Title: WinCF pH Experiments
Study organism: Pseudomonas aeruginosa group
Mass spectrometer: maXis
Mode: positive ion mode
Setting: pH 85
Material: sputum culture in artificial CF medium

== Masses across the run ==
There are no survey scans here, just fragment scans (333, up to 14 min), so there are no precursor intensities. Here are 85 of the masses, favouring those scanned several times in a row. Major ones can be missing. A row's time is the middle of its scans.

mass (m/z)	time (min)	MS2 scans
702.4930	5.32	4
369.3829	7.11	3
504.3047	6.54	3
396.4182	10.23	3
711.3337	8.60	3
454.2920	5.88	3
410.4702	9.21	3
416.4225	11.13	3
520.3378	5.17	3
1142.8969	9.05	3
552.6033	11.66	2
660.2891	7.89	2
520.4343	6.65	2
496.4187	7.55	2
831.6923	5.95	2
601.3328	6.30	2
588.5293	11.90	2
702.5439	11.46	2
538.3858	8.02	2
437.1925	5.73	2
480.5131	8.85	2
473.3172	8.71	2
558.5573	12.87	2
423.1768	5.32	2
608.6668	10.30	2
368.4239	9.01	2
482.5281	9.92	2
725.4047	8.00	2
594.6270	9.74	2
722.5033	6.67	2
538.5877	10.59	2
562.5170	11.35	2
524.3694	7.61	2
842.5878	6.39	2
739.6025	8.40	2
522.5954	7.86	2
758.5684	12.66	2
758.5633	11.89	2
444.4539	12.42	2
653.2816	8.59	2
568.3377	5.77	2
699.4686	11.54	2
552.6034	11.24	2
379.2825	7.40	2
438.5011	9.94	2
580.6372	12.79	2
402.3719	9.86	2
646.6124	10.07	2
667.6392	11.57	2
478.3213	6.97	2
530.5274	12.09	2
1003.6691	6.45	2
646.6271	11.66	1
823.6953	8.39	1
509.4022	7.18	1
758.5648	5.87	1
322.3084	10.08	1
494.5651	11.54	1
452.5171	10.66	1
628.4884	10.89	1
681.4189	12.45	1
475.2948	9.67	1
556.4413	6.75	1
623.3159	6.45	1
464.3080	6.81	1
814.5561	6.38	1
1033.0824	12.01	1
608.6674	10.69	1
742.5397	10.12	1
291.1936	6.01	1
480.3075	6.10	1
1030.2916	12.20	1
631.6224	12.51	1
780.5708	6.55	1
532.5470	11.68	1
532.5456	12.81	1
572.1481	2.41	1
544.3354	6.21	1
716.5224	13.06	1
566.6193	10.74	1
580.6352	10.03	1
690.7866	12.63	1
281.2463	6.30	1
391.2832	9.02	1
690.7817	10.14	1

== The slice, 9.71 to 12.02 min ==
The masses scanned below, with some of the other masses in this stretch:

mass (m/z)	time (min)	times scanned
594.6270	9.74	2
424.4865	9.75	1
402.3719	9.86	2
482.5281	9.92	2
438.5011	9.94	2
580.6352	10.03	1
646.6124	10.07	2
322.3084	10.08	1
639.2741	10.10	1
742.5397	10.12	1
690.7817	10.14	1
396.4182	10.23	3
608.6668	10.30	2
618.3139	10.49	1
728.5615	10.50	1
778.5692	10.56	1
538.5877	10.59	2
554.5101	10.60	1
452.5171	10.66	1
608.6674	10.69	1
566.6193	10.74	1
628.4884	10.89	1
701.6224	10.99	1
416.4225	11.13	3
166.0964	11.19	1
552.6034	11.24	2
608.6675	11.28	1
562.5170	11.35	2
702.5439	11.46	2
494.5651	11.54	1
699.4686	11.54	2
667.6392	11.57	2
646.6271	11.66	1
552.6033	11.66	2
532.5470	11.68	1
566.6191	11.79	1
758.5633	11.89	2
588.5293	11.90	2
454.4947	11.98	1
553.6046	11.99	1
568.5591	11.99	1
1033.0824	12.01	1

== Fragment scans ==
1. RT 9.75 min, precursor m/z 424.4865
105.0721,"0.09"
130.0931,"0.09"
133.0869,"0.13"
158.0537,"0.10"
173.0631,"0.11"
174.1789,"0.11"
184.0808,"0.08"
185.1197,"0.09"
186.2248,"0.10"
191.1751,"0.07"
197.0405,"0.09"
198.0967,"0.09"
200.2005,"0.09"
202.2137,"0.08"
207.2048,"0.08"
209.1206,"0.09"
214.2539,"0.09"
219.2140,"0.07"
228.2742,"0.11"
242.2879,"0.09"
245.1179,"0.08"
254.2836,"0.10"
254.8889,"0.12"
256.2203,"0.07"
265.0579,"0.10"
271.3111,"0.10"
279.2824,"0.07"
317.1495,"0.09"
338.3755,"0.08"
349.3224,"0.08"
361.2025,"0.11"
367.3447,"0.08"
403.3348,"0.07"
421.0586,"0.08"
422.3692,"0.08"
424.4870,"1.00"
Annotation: Tentative composition C29H62N+. This scan alone may not settle the call.

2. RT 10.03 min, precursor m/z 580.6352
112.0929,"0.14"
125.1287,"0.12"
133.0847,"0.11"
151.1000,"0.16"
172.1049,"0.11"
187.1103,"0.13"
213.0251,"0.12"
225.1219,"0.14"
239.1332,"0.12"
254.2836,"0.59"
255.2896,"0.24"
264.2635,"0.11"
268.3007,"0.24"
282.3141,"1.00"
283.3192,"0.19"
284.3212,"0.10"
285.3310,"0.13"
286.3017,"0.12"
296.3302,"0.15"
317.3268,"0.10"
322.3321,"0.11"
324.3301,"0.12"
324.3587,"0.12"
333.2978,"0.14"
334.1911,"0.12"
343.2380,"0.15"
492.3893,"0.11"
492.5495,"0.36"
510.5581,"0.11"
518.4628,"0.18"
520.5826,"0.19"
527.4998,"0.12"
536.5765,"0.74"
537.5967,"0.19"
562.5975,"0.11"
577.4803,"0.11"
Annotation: Tentative composition C39H82NO+. The call may need more than this one scan.

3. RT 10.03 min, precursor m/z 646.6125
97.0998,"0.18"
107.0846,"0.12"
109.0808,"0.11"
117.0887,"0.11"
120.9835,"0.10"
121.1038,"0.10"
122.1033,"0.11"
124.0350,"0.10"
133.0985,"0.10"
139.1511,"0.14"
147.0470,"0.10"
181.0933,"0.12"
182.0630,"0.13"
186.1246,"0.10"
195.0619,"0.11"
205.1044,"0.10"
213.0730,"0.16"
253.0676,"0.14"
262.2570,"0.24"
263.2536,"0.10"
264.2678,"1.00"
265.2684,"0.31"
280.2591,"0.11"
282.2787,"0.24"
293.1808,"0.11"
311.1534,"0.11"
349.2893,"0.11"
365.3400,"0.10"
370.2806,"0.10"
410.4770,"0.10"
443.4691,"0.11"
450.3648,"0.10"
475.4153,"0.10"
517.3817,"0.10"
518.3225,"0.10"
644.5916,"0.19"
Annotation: Level 3: Cer 18:1;O2/24:2 | C42H79NO3 | [M+H]+.
Assigned peaks: 107.0846 C8H11+ | 264.2678 C18H34N+ | 282.2787 C18H36NO+ | 349.2893 C26H37+ | 365.3400 C24H45O2+ | 475.4153 C31H55O3+

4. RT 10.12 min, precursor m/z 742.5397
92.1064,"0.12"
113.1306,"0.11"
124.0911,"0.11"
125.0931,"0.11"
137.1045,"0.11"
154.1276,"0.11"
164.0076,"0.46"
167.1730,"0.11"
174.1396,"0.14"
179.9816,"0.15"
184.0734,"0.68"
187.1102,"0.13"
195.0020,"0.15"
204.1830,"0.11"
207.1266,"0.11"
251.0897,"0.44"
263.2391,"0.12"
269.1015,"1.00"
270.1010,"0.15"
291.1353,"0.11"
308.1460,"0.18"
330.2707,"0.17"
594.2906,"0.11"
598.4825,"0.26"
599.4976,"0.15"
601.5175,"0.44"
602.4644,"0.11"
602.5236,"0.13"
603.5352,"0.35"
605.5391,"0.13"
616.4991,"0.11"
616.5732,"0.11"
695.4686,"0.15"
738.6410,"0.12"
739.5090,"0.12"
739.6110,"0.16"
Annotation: Tentative composition C41H77NO8P+.

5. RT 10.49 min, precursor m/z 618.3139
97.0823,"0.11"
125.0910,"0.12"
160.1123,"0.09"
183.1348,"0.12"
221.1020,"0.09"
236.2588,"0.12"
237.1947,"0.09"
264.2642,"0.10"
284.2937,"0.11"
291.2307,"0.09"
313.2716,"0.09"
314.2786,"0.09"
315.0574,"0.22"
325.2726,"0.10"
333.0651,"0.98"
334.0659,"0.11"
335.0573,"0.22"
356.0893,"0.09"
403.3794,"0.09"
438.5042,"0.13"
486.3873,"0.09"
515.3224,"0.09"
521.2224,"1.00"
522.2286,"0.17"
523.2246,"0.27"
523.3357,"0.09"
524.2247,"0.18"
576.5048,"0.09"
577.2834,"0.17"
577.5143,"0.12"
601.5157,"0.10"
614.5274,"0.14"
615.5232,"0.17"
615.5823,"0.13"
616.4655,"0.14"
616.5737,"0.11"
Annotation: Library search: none. Tentative formulas, best first: C29H48NO13+ 0.11. Fragments with one fitting formula: 160.1123 C11H14N+.

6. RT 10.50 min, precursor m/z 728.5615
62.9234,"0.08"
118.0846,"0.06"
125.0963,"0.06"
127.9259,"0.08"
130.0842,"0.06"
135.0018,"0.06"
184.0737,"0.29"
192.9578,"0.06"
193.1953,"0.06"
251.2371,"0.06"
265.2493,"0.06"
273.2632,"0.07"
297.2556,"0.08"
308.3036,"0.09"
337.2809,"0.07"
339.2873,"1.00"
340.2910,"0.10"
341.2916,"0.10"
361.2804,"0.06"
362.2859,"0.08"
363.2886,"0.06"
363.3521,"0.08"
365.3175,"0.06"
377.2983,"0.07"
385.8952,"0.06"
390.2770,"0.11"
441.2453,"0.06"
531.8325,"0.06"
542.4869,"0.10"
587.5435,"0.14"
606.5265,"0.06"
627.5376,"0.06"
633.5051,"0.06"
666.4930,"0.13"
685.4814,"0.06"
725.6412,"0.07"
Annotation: Tentative composition C41H79NO7P+. (p = 0.89). Class: Glycerophospholipids.
Assigned peaks: 125.0963 C8H13O+ | 193.1953 C14H25+ | 251.2371 C17H31O+ | 297.2556 C22H33+ | 339.2873 C21H39O3+ | 362.2859 C26H36N+ | 363.2886 C23H39O3+ | 627.5376 C41H71O4+ | 666.4930 C39H71O6P+•

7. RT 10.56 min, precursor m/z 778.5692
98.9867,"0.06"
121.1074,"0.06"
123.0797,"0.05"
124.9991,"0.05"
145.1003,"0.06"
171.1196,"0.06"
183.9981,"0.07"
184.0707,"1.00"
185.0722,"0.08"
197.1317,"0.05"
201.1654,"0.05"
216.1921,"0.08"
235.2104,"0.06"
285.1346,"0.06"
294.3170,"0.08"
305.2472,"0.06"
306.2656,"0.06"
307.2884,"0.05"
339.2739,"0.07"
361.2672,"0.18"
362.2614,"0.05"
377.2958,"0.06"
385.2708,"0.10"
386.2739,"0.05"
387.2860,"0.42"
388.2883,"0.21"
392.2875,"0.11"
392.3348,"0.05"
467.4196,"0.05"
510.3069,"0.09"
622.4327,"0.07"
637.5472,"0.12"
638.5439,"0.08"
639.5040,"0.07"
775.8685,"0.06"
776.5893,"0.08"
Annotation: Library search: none. No confident formula. Precursor loses C2H8NO4P to 637.5472. Fragments with one fitting formula: 145.1003 C11H13+.

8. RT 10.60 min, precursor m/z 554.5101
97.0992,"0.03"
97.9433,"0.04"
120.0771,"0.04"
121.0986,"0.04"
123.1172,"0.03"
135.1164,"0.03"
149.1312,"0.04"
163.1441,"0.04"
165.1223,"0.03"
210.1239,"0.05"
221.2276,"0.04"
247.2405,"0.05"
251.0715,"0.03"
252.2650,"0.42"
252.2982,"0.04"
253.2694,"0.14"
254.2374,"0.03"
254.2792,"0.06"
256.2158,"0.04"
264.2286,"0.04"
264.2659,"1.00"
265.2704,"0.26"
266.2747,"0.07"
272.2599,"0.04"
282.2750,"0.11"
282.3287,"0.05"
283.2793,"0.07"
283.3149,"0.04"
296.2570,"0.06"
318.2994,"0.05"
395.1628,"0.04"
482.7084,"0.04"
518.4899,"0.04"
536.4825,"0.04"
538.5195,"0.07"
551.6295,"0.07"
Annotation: The ion is C34H68NO4+. This scan alone may not settle the call. Some main peaks are unassigned, so the spectrum may be mixed.

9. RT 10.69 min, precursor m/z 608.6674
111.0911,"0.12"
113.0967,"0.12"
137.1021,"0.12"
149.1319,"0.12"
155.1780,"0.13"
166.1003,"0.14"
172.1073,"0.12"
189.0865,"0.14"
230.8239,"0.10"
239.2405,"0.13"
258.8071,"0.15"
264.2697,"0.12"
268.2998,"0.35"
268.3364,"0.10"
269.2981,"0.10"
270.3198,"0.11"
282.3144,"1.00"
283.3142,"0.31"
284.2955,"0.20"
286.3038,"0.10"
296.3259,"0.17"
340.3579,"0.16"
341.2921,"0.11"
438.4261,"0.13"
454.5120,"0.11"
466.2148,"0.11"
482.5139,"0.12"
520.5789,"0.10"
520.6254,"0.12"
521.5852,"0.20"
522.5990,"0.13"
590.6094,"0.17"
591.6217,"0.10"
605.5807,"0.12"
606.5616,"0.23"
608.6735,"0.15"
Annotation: Tentative composition C41H86NO+. This scan alone may not settle the call.

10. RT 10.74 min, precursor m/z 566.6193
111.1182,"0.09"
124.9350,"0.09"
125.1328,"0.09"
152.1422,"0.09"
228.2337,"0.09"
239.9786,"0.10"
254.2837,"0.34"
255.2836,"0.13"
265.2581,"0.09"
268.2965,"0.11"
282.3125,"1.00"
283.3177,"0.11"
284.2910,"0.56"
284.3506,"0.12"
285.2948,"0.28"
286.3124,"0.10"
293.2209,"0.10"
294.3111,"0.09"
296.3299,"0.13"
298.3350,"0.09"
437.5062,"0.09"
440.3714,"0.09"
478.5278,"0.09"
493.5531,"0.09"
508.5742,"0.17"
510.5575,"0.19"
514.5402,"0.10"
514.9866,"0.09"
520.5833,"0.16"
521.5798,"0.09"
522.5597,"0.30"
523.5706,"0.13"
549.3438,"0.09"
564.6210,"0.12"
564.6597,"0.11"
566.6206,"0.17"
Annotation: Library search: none. No confident formula. Precursor loses C4H8 to 510.5575. Fragments with one fitting formula: 125.1328 C9H17+.

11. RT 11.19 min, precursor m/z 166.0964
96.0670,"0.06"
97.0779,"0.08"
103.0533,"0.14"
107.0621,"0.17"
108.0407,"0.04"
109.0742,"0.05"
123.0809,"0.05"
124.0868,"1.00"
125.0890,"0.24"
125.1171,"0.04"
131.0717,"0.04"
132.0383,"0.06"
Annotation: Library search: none. Tentative formulas, best first: C8H12N3O+ 0.09. Precursor loses C2H2O to 124.0868. Fragments with one fitting formula: 123.0809 C8H11O+.

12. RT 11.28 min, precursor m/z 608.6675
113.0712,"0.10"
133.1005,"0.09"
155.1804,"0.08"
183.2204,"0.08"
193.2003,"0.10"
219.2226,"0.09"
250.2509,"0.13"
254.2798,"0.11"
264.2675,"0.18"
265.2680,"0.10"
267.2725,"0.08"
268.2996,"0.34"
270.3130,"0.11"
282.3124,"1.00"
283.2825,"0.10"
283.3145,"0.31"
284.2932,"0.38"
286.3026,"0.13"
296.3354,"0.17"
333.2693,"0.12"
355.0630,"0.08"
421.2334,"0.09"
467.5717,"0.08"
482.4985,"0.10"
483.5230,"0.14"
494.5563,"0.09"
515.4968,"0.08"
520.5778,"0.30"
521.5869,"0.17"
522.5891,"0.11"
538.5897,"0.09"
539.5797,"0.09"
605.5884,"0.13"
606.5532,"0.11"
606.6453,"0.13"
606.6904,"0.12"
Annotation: Tentative composition C41H86NO+. This scan alone may not settle the call. Some main peaks are unassigned, so the spectrum may be mixed.

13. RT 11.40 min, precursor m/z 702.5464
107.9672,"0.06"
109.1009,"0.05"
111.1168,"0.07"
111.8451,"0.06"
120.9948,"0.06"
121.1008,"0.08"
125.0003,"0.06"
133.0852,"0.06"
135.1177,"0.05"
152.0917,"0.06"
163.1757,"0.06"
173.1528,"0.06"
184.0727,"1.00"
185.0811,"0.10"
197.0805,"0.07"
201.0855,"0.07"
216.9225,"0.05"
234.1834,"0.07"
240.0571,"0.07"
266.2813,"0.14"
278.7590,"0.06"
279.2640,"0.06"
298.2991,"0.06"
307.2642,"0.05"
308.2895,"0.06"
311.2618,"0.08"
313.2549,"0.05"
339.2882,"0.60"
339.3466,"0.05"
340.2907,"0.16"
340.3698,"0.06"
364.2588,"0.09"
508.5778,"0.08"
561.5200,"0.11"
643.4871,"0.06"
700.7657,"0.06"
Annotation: Precursor ion composition C39H77NO7P+; no structure assigned.
Assigned peaks: 109.1009 C8H13+ | 111.1168 C8H15+ | 121.1008 C9H13+ | 125.0003 C2H6O4P+ | 135.1177 C10H15+ | 152.0917 C5H14NO4+ | 173.1528 C10H21O2+ | 185.0811 C9H13O4+ | 197.0805 C10H13O4+ | 307.2642 C20H35O2+ | 339.2882 C21H39O3+ | 364.2588 C18H39NO4P+ | 508.5778 C35H74N+ | 561.5200 C37H69O3+

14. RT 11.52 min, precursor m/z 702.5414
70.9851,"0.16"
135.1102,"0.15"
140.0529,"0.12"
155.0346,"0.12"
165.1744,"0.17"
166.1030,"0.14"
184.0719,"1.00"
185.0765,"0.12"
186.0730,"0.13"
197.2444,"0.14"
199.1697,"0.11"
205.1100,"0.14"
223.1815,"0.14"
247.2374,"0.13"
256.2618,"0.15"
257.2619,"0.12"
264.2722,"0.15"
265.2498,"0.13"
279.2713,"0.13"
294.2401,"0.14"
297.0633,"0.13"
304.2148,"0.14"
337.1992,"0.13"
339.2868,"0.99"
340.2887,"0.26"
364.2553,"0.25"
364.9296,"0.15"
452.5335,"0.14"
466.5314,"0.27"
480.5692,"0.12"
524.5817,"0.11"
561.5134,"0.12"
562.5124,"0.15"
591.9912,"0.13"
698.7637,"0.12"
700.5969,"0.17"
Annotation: Tentative composition C39H77NO7P+.

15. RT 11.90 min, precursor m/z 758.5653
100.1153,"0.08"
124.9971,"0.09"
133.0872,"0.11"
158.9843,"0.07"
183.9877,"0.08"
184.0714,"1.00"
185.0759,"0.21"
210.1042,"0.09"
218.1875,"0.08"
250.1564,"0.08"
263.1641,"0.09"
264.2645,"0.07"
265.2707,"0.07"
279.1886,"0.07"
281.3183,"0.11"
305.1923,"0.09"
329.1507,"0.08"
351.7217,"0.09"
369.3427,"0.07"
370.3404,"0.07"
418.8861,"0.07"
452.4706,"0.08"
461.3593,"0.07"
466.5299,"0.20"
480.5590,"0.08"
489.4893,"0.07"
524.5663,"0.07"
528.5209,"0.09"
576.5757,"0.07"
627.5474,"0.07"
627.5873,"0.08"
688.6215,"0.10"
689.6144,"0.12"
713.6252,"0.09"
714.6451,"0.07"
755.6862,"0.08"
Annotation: phosphatidylcholine; PC 34:2; C42H80NO8P; [M+H]+.
Assigned peaks: 158.9843 C5H4O4P+ | 250.1564 C11H25NO3P+ | 263.1641 C16H23O3+ | 281.3183 C20H41+ | 329.1507 C16H26O5P+ | 461.3593 C29H49O4+ | 627.5474 C38H76O4P+

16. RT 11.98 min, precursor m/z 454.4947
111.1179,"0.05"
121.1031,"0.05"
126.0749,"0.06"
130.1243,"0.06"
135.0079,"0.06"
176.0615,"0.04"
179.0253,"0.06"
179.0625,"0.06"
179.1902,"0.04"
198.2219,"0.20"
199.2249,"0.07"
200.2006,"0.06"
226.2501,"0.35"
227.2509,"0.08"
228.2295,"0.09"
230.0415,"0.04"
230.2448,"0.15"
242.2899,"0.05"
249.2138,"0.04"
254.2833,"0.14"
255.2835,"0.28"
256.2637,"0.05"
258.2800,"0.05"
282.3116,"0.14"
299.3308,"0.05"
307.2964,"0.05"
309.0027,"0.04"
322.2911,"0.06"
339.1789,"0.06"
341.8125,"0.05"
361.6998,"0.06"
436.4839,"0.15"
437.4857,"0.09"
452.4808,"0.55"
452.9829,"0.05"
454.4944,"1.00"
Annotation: Tentative composition C30H64NO+. This scan alone may not settle the call.

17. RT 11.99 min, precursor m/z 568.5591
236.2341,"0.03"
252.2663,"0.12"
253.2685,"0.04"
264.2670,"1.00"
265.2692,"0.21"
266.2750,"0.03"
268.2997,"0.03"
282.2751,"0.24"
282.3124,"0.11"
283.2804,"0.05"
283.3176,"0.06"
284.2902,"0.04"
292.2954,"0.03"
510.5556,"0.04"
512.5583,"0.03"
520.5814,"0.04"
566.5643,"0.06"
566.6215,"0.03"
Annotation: A weak lead: Cer 36:1;O2, C36H71NO3, [M+H]+. What was isolated is the M+2 isotope of that ion. (p = 0.50)

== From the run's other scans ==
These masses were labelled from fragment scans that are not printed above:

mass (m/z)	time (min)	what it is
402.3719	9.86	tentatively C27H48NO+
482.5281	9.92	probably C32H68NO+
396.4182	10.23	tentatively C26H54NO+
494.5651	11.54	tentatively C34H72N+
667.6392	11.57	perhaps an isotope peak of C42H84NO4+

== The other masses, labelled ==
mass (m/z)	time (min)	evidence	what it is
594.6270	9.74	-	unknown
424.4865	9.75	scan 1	tentatively C29H62N+
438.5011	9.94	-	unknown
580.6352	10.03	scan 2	tentatively C39H82NO+
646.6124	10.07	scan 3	Cer 18:1;O2/24:2, C42H79NO3 [M+H]+
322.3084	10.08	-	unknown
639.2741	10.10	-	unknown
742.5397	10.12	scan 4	tentatively C41H77NO8P+
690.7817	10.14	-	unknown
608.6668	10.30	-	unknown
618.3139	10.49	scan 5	unknown
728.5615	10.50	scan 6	tentatively C41H79NO7P+
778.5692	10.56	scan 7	unknown
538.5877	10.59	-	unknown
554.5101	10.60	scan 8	probably C34H68NO4+ (the spectrum may be mixed)
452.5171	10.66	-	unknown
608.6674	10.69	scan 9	tentatively C41H86NO+
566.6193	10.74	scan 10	unknown
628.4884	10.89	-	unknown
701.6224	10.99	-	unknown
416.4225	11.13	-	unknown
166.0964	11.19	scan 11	unknown
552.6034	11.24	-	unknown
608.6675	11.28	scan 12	tentatively C41H86NO+ (the spectrum may be mixed)
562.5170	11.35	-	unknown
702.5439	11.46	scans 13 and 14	C39H77NO7P+
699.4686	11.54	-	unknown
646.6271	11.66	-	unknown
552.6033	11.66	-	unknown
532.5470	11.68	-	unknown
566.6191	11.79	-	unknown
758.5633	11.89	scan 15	PC 34:2, C42H80NO8P [M+H]+
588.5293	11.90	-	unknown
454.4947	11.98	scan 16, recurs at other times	tentatively C30H64NO+ (perhaps background, or a peak's tail)
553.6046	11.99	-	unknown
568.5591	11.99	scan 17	perhaps an isotope peak of C36H72NO3+
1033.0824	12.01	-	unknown